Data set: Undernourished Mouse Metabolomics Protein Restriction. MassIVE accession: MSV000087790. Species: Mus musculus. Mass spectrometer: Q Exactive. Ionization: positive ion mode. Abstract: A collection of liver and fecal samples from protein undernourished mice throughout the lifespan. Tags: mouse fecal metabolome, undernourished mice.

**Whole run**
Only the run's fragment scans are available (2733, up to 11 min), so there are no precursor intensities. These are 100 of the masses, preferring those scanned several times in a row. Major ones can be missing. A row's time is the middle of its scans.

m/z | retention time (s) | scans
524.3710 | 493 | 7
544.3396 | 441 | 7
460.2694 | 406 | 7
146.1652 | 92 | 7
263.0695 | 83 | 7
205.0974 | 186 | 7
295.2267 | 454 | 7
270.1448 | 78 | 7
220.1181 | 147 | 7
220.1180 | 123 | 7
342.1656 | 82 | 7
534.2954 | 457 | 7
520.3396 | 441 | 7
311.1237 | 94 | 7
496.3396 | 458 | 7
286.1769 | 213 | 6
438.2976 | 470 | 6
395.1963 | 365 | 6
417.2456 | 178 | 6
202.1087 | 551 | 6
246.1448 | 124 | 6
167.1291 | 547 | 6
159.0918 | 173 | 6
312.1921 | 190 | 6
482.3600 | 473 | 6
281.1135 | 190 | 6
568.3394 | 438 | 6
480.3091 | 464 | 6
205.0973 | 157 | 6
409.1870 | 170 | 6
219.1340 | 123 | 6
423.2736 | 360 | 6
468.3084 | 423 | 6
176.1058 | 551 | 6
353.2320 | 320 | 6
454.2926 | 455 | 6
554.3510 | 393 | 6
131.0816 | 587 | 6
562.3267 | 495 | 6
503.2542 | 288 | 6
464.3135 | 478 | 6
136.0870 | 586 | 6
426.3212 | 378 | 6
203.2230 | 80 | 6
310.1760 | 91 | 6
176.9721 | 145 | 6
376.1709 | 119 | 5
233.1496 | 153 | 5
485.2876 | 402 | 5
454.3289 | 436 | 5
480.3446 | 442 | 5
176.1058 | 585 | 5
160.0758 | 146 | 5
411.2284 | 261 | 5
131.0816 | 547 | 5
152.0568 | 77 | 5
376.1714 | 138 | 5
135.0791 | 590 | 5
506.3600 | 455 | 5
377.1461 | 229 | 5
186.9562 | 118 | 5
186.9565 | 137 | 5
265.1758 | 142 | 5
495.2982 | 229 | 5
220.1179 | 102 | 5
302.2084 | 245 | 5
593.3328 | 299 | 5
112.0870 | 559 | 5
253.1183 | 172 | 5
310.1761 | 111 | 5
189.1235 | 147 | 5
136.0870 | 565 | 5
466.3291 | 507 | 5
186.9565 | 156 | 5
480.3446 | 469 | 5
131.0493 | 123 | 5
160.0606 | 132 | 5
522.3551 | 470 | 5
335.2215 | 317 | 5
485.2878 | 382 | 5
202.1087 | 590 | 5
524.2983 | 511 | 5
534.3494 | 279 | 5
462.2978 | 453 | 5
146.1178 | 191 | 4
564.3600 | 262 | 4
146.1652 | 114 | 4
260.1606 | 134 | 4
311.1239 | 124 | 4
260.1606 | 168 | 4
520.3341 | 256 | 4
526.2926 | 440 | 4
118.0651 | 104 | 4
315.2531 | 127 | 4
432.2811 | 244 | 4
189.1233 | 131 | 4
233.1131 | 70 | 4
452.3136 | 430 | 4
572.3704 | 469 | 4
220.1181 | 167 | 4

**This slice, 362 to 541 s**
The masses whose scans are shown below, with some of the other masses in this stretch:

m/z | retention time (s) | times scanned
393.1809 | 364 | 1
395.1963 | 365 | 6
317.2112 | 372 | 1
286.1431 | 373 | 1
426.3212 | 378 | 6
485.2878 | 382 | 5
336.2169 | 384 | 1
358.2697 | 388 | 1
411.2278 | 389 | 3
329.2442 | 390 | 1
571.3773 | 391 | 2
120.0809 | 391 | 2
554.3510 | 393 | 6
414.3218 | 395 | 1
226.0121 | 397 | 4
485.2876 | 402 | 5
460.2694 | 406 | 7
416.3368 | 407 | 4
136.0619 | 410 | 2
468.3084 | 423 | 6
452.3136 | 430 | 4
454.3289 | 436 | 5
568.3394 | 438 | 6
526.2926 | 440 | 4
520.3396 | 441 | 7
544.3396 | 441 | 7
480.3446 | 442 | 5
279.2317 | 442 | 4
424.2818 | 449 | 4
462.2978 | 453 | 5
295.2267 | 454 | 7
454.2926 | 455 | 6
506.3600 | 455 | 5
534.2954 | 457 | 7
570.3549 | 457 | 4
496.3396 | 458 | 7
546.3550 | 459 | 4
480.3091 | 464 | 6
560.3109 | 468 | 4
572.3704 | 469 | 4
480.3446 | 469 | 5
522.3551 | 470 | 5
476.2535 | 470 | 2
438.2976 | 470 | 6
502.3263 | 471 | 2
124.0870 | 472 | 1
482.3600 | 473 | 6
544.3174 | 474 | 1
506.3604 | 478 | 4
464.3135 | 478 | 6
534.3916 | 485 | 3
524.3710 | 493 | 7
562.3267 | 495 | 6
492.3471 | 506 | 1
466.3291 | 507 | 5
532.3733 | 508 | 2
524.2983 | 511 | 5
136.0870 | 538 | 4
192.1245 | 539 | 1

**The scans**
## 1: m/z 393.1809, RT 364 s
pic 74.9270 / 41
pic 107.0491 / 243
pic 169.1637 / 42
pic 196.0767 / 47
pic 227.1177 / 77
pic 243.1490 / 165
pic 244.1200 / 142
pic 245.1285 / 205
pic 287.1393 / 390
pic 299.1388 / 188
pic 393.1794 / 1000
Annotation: Tentative composition C23H25N2O4+.
Fragment ions: 393.1794 C23H25N2O4+ (precursor); 299.1388 C17H19N2O3+ (C6H6O lost); 287.1393 C16H19N2O3+ (C7H6O lost); 245.1285 C14H17N2O2+ (C9H8O2 lost); 244.1200 C14H16N2O2+•; 243.1490 C15H19N2O+ (C8H6O3 lost); 227.1177 C14H15N2O+ (C9H10O3 lost); 107.0491 C7H7O+

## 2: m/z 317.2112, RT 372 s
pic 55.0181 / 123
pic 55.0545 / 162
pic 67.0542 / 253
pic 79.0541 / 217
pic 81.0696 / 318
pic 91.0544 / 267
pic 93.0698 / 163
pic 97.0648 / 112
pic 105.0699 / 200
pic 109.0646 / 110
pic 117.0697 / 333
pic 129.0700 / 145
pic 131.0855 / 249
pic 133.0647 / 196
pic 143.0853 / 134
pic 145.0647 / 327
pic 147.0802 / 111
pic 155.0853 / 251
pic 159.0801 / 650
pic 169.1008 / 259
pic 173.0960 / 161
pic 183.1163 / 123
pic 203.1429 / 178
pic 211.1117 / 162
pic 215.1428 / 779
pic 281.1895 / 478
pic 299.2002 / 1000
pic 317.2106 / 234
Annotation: Composition C20H29O3+; not identified further.
Fragment ions: 317.2106 C20H29O3+ (precursor); 299.2002 C20H27O2+ (H2O lost); 281.1895 C20H25O+ (2 H2O lost); 215.1428 C15H19O+ (C5H10O2 lost); 203.1429 C14H19O+ (C6H10O2 lost); 183.1163 C14H15+ (C6H14O3 lost); 173.0960 C12H13O+ (C8H16O2 lost); 169.1008 C13H13+ (C7H16O3 lost); 159.0801 C11H11O+ (C9H18O2 lost); 155.0853 C12H11+ (C8H18O3 lost); 147.0802 C10H11O+ (C10H18O2 lost); 145.0647 C10H9O+ (C10H20O2 lost); 143.0853 C11H11+ (C9H18O3 lost); 133.0647 C9H9O+ (C11H20O2 lost); 131.0855 C10H11+ (C10H18O3 lost); 129.0700 C10H9+ (C10H20O3 lost); 117.0697 C9H9+; 109.0646 C7H9O+; 105.0699 C8H9+; 97.0648 C6H9O+; 93.0698 C7H9+; 91.0544 C7H7+; 81.0696 C6H9+; 79.0541 C6H7+; 67.0542 C5H7+; 55.0545 C4H7+; 55.0181 C3H3O+

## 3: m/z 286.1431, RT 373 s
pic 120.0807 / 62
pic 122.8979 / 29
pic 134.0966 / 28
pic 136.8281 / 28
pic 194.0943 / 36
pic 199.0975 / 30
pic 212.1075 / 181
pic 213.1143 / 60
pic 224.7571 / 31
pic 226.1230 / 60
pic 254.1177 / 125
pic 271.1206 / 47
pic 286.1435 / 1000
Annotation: Composition C17H20NO3+; not identified further.
Fragment ions: 286.1435 C17H20NO3+ (precursor); 271.1206 C16H17NO3+•; 254.1177 C16H16NO2+ (CH4O lost); 226.1230 C15H16NO+ (C2H4O2 lost); 213.1143 C14H15NO+•; 212.1075 C14H14NO+ (C3H6O2 lost); 194.0943 C11H14O3+•; 134.0966 C9H12N+ (C8H8O3 lost); 120.0807 C8H10N+ (C9H10O3 lost)

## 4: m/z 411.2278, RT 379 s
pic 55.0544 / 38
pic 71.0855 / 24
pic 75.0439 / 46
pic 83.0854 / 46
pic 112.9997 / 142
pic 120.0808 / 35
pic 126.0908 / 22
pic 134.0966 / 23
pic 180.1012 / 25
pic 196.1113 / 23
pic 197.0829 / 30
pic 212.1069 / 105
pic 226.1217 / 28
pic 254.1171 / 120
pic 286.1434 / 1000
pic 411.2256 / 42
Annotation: Composition C24H31N2O4+; not identified further.
Fragment ions: 411.2256 C24H31N2O4+ (precursor); 286.1434 C17H20NO3+ (C7H11NO lost); 254.1171 C16H16NO2+ (C8H15NO2 lost); 212.1069 C14H14NO+ (C10H17NO3 lost); 83.0854 C6H11+; 75.0439 C3H7O2+

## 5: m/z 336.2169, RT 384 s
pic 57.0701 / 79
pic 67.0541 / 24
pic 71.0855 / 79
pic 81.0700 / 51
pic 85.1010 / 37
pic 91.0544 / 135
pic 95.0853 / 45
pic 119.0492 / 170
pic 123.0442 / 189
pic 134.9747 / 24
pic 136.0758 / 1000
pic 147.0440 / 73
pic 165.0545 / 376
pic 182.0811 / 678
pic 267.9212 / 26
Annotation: C10:0 N-Acyl Tyrosine, C19H29NO4, [M+H]+, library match (level 2). SMILES CCCCCCCCCC(=O)NC(Cc1ccc(O)cc1)C(=O)O. Class: Organic acids and derivatives / Carboxylic acids and derivatives.
Fragment ions: 182.0811 C9H12NO3+ (piece *NC(Cc1ccc(O)cc1)C(=O)O); 165.0545 C9H9O3+ (piece *C(Cc1ccc(O)cc1)C(=O)O); 147.0440 C9H7O2+ (C10H23NO2 lost); 136.0758 C8H10NO+ tyrosine immonium; 123.0442 C7H7O2+; 119.0492 C8H7O+; 95.0853 C7H11+; 91.0544 C7H7+ benzyl/tropylium; 85.1010 C6H13+ (piece *CCCCCC); 81.0700 C6H9+; 71.0855 C5H11+ (piece *CCCCC); 67.0541 C5H7+; 57.0701 C4H9+ (piece *CCCC)

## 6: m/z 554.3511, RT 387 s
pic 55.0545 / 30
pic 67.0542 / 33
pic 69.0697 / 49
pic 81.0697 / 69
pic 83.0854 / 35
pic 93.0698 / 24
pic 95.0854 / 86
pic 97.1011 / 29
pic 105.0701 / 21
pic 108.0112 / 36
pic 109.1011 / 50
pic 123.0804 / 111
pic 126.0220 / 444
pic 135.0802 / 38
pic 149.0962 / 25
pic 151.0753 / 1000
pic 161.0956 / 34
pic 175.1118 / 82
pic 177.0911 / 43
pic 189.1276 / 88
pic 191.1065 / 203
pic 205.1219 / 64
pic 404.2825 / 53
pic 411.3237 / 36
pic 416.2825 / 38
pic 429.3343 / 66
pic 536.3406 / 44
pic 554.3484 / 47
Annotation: C30H52NO6S+; most likely C30H51NO6S as [M+H]+. No structure assigned. Class: Prenol lipids.
Chance of each structure for C30H51NO6S [M+H]+: Cc1c(O)cc2c(c1C)OC(C)(CCCC(C)CCCC(C)CCCC(C)C(=O)NCCS(=O)(=O)O)CC2 (in silico): 20%; none of these: 80%
Fragment ions: 554.3484 C30H52NO6S+ (precursor); 536.3406 C30H50NO5S+ (H2O lost); 404.2825 C21H42NO4S+ (C9H10O2 lost); 205.1219 C13H17O2+; 191.1065 C12H15O2+; 189.1276 C13H17O+; 177.0911 C11H13O2+; 175.1118 C12H15O+; 151.0753 C9H11O2+; 126.0220 C2H8NO3S+; 123.0804 C8H11O+; 109.1011 C8H13+; 95.0854 C7H11+; 81.0697 C6H9+; 69.0697 C5H9+

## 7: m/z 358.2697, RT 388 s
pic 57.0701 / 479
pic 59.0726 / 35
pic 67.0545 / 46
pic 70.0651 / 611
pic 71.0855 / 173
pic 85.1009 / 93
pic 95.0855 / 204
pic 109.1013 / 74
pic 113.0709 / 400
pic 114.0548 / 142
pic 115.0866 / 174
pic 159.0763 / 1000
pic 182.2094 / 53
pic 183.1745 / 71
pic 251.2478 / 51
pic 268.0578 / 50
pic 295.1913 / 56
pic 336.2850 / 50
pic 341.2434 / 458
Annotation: [M+H]+ of C18H35N3O4. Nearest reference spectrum Citrulline-C12:0, CCCCCCCCCCCC(=O)NC(CCCNC(N)=O)C(=O)O; the fit is partial, so an isomer is as likely. Chain, branch and double-bond positions are not determined.
Fragment ions: 183.1745 C12H23O+ (C6H13N3O3 lost); 159.0763 C6H11N2O3+ (C12H25NO lost); 115.0866 C5H11N2O+; 114.0548 C5H8NO2+; 113.0709 C5H9N2O+; 109.1013 C8H13+; 95.0855 C7H11+; 85.1009 C6H13+; 71.0855 C5H11+; 70.0651 C4H8N+; 67.0545 C5H7+; 57.0701 C4H9+

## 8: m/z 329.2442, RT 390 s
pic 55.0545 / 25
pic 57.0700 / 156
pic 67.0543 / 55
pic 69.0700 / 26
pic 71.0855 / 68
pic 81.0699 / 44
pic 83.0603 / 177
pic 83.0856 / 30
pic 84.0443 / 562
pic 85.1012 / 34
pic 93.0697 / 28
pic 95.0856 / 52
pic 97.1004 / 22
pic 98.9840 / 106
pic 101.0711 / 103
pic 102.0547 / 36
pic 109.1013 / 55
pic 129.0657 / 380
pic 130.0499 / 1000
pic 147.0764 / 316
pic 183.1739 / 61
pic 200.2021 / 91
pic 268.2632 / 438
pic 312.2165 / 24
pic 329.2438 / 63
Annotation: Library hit: CCCCCCCCCCCC(=O)NC(CCC(N)=O)C(=O)O; C17H32N2O4; [M+H]+. The spectrum does not place double bonds or branches.
Fragment ions: 329.2438 C17H33N2O4+ (precursor); 312.2165 C17H30NO4+ (NH3 lost); 183.1739 C12H23O+ (C5H10N2O3 lost); 147.0764 C5H11N2O3+ (C12H22O lost); 130.0499 C5H8NO3+ (C12H25NO lost); 129.0657 C5H9N2O2+; 109.1013 C8H13+; 102.0547 C4H8NO2+; 101.0711 C4H9N2O+; 97.1004 C7H13+; 95.0856 C7H11+; 93.0697 C7H9+; 85.1012 C6H13+; 84.0443 C4H6NO+; 83.0856 C6H11+; 83.0603 C4H7N2+; 81.0699 C6H9+; 71.0855 C5H11+; 69.0700 C5H9+; 67.0543 C5H7+; 57.0700 C4H9+; 55.0545 C4H7+

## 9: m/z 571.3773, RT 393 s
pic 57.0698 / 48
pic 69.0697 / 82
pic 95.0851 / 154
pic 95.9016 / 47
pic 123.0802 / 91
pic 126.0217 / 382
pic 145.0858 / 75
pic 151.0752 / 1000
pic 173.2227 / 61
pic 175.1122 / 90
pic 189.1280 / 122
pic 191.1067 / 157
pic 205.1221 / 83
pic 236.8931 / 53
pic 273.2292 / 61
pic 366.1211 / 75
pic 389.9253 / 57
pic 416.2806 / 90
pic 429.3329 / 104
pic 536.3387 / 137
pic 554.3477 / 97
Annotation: Appears at about the same time as scan 6, and the two masses fit one molecule, C30H51NO6S, as [M+H]+ there and [M+NH4]+ here. That would make the ion C30H55N2O6S+.
Chance of each structure for C30H51NO6S [M+NH4]+: Cc1c(O)cc2c(c1C)OC(C)(CCCC(C)CCCC(C)CCCC(C)C(=O)NCCS(=O)(=O)O)CC2 (in silico): 20%; none of these: 80%
Fragment ions: 536.3387 C30H50NO5S+ (H2O + NH3 lost); 429.3329 C23H45N2O5+ (C7H10OS lost); 205.1221 C13H17O2+; 191.1067 C12H15O2+; 189.1280 C13H17O+; 175.1122 C12H15O+; 151.0752 C9H11O2+; 145.0858 C7H13O3+; 126.0217 C2H8NO3S+; 123.0802 C8H11O+; 95.0851 C7H11+; 69.0697 C5H9+; 57.0698 C4H9+

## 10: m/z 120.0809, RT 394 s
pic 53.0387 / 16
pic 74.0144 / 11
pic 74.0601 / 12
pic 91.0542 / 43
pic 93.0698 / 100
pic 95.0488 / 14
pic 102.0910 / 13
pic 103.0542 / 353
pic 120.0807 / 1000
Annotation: Putatively Phenylethanolamine (C8H11NO, [M+H-H2O]+): NCC(O)c1ccccc1. Class: Organic nitrogen compounds / Organonitrogen compounds.
Fragment ions: 120.0807 C8H10N+ (precursor); 103.0542 C8H7+ (NH3 lost); 93.0698 C7H9+ (HCN lost); 91.0542 C7H7+ benzyl/tropylium; 53.0387 C4H5+ (C4H5N lost)

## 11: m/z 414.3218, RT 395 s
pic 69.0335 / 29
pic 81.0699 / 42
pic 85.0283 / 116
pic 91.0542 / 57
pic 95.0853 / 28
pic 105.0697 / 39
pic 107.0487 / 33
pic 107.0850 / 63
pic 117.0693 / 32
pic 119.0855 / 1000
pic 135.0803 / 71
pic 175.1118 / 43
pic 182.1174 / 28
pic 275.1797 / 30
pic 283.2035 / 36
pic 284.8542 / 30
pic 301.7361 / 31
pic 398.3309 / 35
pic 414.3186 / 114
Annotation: Composition C23H44NO5+; not identified further.
Fragment ions: 414.3186 C23H44NO5+ (precursor); 175.1118 C12H15O+; 135.0803 C9H11O+; 119.0855 C9H11+; 107.0850 C8H11+; 91.0542 C7H7+; 85.0283 C4H5O2+; 81.0699 C6H9+

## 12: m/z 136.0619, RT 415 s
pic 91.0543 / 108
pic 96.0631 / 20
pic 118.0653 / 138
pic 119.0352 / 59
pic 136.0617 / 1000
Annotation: Composition C5H6N5+; not identified further.

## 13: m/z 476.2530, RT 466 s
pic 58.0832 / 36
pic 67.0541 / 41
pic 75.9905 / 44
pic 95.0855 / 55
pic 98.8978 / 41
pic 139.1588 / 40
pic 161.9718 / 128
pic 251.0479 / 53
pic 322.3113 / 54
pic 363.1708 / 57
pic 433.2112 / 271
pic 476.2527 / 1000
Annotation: By mass alone: 95.0855 C7H11+, 67.0541 C5H7+.

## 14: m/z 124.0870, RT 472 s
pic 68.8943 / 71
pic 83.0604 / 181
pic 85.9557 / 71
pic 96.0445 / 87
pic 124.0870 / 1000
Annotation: Composition C6H10N3+; not identified further.

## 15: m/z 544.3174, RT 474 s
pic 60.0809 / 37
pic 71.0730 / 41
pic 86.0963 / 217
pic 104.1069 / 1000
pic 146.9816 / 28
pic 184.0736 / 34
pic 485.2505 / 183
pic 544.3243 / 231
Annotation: By mass alone: 104.1069 C5H14NO+, 86.0963 C5H12N+. Often a marker: 104.1069 (choline); isomers are possible.

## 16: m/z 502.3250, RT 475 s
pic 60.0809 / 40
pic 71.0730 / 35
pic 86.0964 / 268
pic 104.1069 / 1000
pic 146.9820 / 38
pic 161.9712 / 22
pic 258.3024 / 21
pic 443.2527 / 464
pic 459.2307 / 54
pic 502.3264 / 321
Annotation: C24H50NNaO6P+; most likely C24H50NO6P as [M+Na]+. No structure assigned. Class: Glycerophospholipids.
Fragment ions: 502.3264 C24H50NNaO6P+ (precursor); 443.2527 C21H41NaO6P+ (C3H9N lost); 104.1069 C5H14NO+; 86.0964 C5H12N+; 60.0809 C3H10N+

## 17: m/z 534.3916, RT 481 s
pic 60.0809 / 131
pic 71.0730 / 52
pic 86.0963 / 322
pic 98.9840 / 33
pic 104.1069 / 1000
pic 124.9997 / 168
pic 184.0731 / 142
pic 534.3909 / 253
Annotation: Likely the lipid LPC O-20:2 (C28H56NO6P, [M+H]+).
Fragment ions: 534.3909 C28H57NO6P+ (precursor); 184.0731 C5H15NO4P+; 124.9997 C2H6O4P+; 104.1069 C5H14NO+; 86.0963 C5H12N+; 60.0809 C3H10N+

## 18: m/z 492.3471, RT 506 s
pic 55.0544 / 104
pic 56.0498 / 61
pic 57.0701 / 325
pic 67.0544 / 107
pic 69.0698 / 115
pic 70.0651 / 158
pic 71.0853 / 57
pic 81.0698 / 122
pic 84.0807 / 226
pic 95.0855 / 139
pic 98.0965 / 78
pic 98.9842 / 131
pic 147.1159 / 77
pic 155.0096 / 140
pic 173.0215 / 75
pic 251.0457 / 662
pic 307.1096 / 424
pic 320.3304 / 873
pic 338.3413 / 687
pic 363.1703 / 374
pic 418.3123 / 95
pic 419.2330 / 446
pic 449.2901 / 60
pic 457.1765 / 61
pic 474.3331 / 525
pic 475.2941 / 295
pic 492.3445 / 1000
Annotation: Likely the lipid LPE O-20:2 (C25H50NO6P, [M+H]+).
Fragment ions: 492.3445 C25H51NO6P+ (precursor); 474.3331 C25H49NO5P+ (H2O lost); 338.3413 C22H44NO+ (C3H7O5P lost); 320.3304 C22H42N+ (C3H9O6P lost); 173.0215 C3H10O6P+; 155.0096 C3H8O5P+; 147.1159 C11H15+; 98.9842 H4O4P+; 98.0965 C6H12N+; 95.0855 C7H11+; 84.0807 C5H10N+; 81.0698 C6H9+; 71.0853 C5H11+; 70.0651 C4H8N+; 69.0698 C5H9+; 67.0544 C5H7+; 57.0701 C4H9+; 56.0498 C3H6N+; 55.0544 C4H7+

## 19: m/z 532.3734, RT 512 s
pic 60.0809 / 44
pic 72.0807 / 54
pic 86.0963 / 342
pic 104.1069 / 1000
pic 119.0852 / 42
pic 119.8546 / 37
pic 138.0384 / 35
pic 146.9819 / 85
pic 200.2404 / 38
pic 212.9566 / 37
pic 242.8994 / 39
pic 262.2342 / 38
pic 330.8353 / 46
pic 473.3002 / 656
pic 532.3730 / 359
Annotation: Likely the lipid LPC O-18:0 (C26H56NO6P, [M+Na]+).
Fragment ions: 532.3730 C26H56NNaO6P+ (precursor); 473.3002 C23H47NaO6P+ (C3H9N lost); 146.9819 C2H5NaO4P+; 119.0852 C9H11+; 104.1069 C5H14NO+; 86.0963 C5H12N+; 72.0807 C4H10N+; 60.0809 C3H10N+

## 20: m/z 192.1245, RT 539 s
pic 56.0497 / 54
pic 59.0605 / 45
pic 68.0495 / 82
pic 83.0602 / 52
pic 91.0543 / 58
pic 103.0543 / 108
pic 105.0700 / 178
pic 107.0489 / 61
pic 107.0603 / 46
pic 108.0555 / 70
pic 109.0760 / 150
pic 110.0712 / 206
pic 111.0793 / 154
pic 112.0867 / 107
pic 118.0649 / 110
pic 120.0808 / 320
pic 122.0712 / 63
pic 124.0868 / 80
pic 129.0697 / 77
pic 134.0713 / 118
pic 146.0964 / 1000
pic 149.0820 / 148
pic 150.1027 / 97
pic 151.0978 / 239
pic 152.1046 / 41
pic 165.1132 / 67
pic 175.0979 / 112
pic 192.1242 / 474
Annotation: Tentative composition C9H14N5+.
Fragment ions: 192.1242 C9H14N5+ (precursor); 175.0979 C9H11N4+ (NH3 lost); 165.1132 C8H13N4+ (HCN lost); 151.0978 C7H11N4+ (C2H3N lost); 150.1027 C8H12N3+ (CH2N2 lost); 149.0820 C7H9N4+ (C2H5N lost); 134.0713 C7H8N3+ (C2H6N2 lost); 124.0868 C6H10N3+ (C3H4N2 lost); 122.0712 C6H8N3+ (C3H6N2 lost); 112.0867 C5H10N3+ (C4H4N2 lost); 110.0712 C5H8N3+ (C4H6N2 lost); 109.0760 C6H9N2+ (C3H5N3 lost); 108.0555 C5H6N3+ (C4H8N2 lost); 107.0603 C6H7N2+ (C3H7N3 lost); 83.0602 C4H7N2+ (C5H7N3 lost); 68.0495 C4H6N+ (C5H8N4 lost); 59.0605 C2H7N2+ (C7H7N3 lost); 56.0497 C3H6N+ (C6H8N4 lost)

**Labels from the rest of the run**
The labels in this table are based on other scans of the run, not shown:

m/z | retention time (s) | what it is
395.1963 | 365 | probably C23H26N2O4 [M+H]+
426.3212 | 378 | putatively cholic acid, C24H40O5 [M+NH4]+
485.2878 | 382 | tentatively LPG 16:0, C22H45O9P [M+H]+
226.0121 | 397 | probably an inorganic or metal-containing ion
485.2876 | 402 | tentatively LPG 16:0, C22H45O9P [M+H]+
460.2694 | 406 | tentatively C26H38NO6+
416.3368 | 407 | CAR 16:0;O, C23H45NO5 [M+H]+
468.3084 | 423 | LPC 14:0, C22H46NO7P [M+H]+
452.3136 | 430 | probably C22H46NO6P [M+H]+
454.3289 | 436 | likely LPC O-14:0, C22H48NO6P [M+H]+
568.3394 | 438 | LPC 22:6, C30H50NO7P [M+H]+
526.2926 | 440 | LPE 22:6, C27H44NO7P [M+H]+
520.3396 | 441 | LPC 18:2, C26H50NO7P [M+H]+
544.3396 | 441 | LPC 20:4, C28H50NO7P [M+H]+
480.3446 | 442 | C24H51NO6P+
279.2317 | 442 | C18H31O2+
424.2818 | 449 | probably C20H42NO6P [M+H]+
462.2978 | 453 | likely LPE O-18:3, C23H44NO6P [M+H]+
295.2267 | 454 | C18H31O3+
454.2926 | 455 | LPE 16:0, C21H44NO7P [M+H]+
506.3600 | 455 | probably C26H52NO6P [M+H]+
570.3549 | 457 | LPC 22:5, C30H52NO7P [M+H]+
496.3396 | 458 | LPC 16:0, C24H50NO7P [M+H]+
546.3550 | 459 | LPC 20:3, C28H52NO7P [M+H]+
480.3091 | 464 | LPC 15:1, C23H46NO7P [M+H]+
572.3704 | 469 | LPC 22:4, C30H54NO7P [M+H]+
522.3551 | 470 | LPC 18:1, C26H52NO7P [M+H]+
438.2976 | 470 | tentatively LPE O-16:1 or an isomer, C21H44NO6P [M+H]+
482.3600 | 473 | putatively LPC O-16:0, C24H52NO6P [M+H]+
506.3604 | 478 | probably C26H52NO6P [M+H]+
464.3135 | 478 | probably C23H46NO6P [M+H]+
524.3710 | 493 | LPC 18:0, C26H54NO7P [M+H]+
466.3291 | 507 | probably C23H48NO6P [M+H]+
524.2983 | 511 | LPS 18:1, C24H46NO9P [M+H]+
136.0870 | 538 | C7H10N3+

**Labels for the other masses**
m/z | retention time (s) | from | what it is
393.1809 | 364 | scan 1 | tentatively C23H25N2O4+
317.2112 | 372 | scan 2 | C20H29O3+
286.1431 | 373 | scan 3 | C17H20NO3+
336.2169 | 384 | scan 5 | putatively C10:0 N-Acyl Tyrosine, C19H29NO4 [M+H]+
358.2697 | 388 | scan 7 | tentatively Citrulline-C12:0 or an isomer, C18H35N3O4 [M+H]+
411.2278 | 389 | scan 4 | C24H31N2O4+
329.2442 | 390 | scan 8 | putatively CCCCCCCCCCCC(=O)NC(CCC(N)=O)C(=O)O or an isomer, C17H32N2O4 [M+H]+
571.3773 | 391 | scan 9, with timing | probably [M+NH4]+ of the molecule that gives 554.3510 (C30H51NO6S)
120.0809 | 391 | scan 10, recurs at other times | putatively Phenylethanolamine, C8H11NO [M+H-H2O]+ (perhaps background, or a peak's tail)
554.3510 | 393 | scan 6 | probably C30H51NO6S [M+H]+
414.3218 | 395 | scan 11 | C23H44NO5+
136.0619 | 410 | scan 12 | probably C5H6N5+
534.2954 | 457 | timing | probably [M+K]+ of the molecule that gives 496.3396 (LPC 16:0)
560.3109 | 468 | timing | probably [M+K]+ of the molecule that gives 522.3551 (LPC 18:1)
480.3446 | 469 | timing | probably [M+H]+ of the molecule that gives 502.3263 (C24H50NO6P)
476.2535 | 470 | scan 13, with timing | probably [M+K]+ of the molecule that gives 438.2976 (tentatively LPE O-16:1 or an isomer)
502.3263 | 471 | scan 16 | probably C24H50NO6P [M+Na]+
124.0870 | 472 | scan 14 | probably C6H10N3+
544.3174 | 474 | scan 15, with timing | probably [M+K]+ of the molecule that gives 506.3604 (C26H52NO6P)
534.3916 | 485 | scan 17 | likely LPC O-20:2, C28H56NO6P [M+H]+
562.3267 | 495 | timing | probably [M+K]+ of the molecule that gives 524.3710 (LPC 18:0)
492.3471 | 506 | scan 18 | likely LPE O-20:2, C25H50NO6P [M+H]+
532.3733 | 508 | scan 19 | likely LPC O-18:0, C26H56NO6P [M+Na]+
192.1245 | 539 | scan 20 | tentatively C9H14N5+

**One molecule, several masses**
- At 393 s, 2 masses probably come from one molecule, C30H51NO6S: 554.3510 [M+H]+ and 571.3773 [M+NH4]+.
- At 458 s, 2 masses probably come from one molecule, LPC 16:0 (C24H50NO7P): 496.3396 [M+H]+ and 534.2954 [M+K]+.
- At 470 s, 2 masses probably come from one molecule, LPC 18:1 (C26H52NO7P): 522.3551 [M+H]+ and 560.3109 [M+K]+.
- At 470 s, 2 masses probably come from one molecule, tentatively LPE O-16:1 or an isomer (C21H44NO6P): 438.2976 [M+H]+ and 476.2535 [M+K]+.
- At 471 s, 2 masses probably come from one molecule, C24H50NO6P: 502.3263 [M+Na]+ and 480.3446 [M+H]+.
- At 478 s, 2 masses probably come from one molecule, C26H52NO6P: 506.3604 [M+H]+ and 544.3174 [M+K]+.
- At 493 s, 2 masses probably come from one molecule, LPC 18:0 (C26H54NO7P): 524.3710 [M+H]+ and 562.3267 [M+K]+.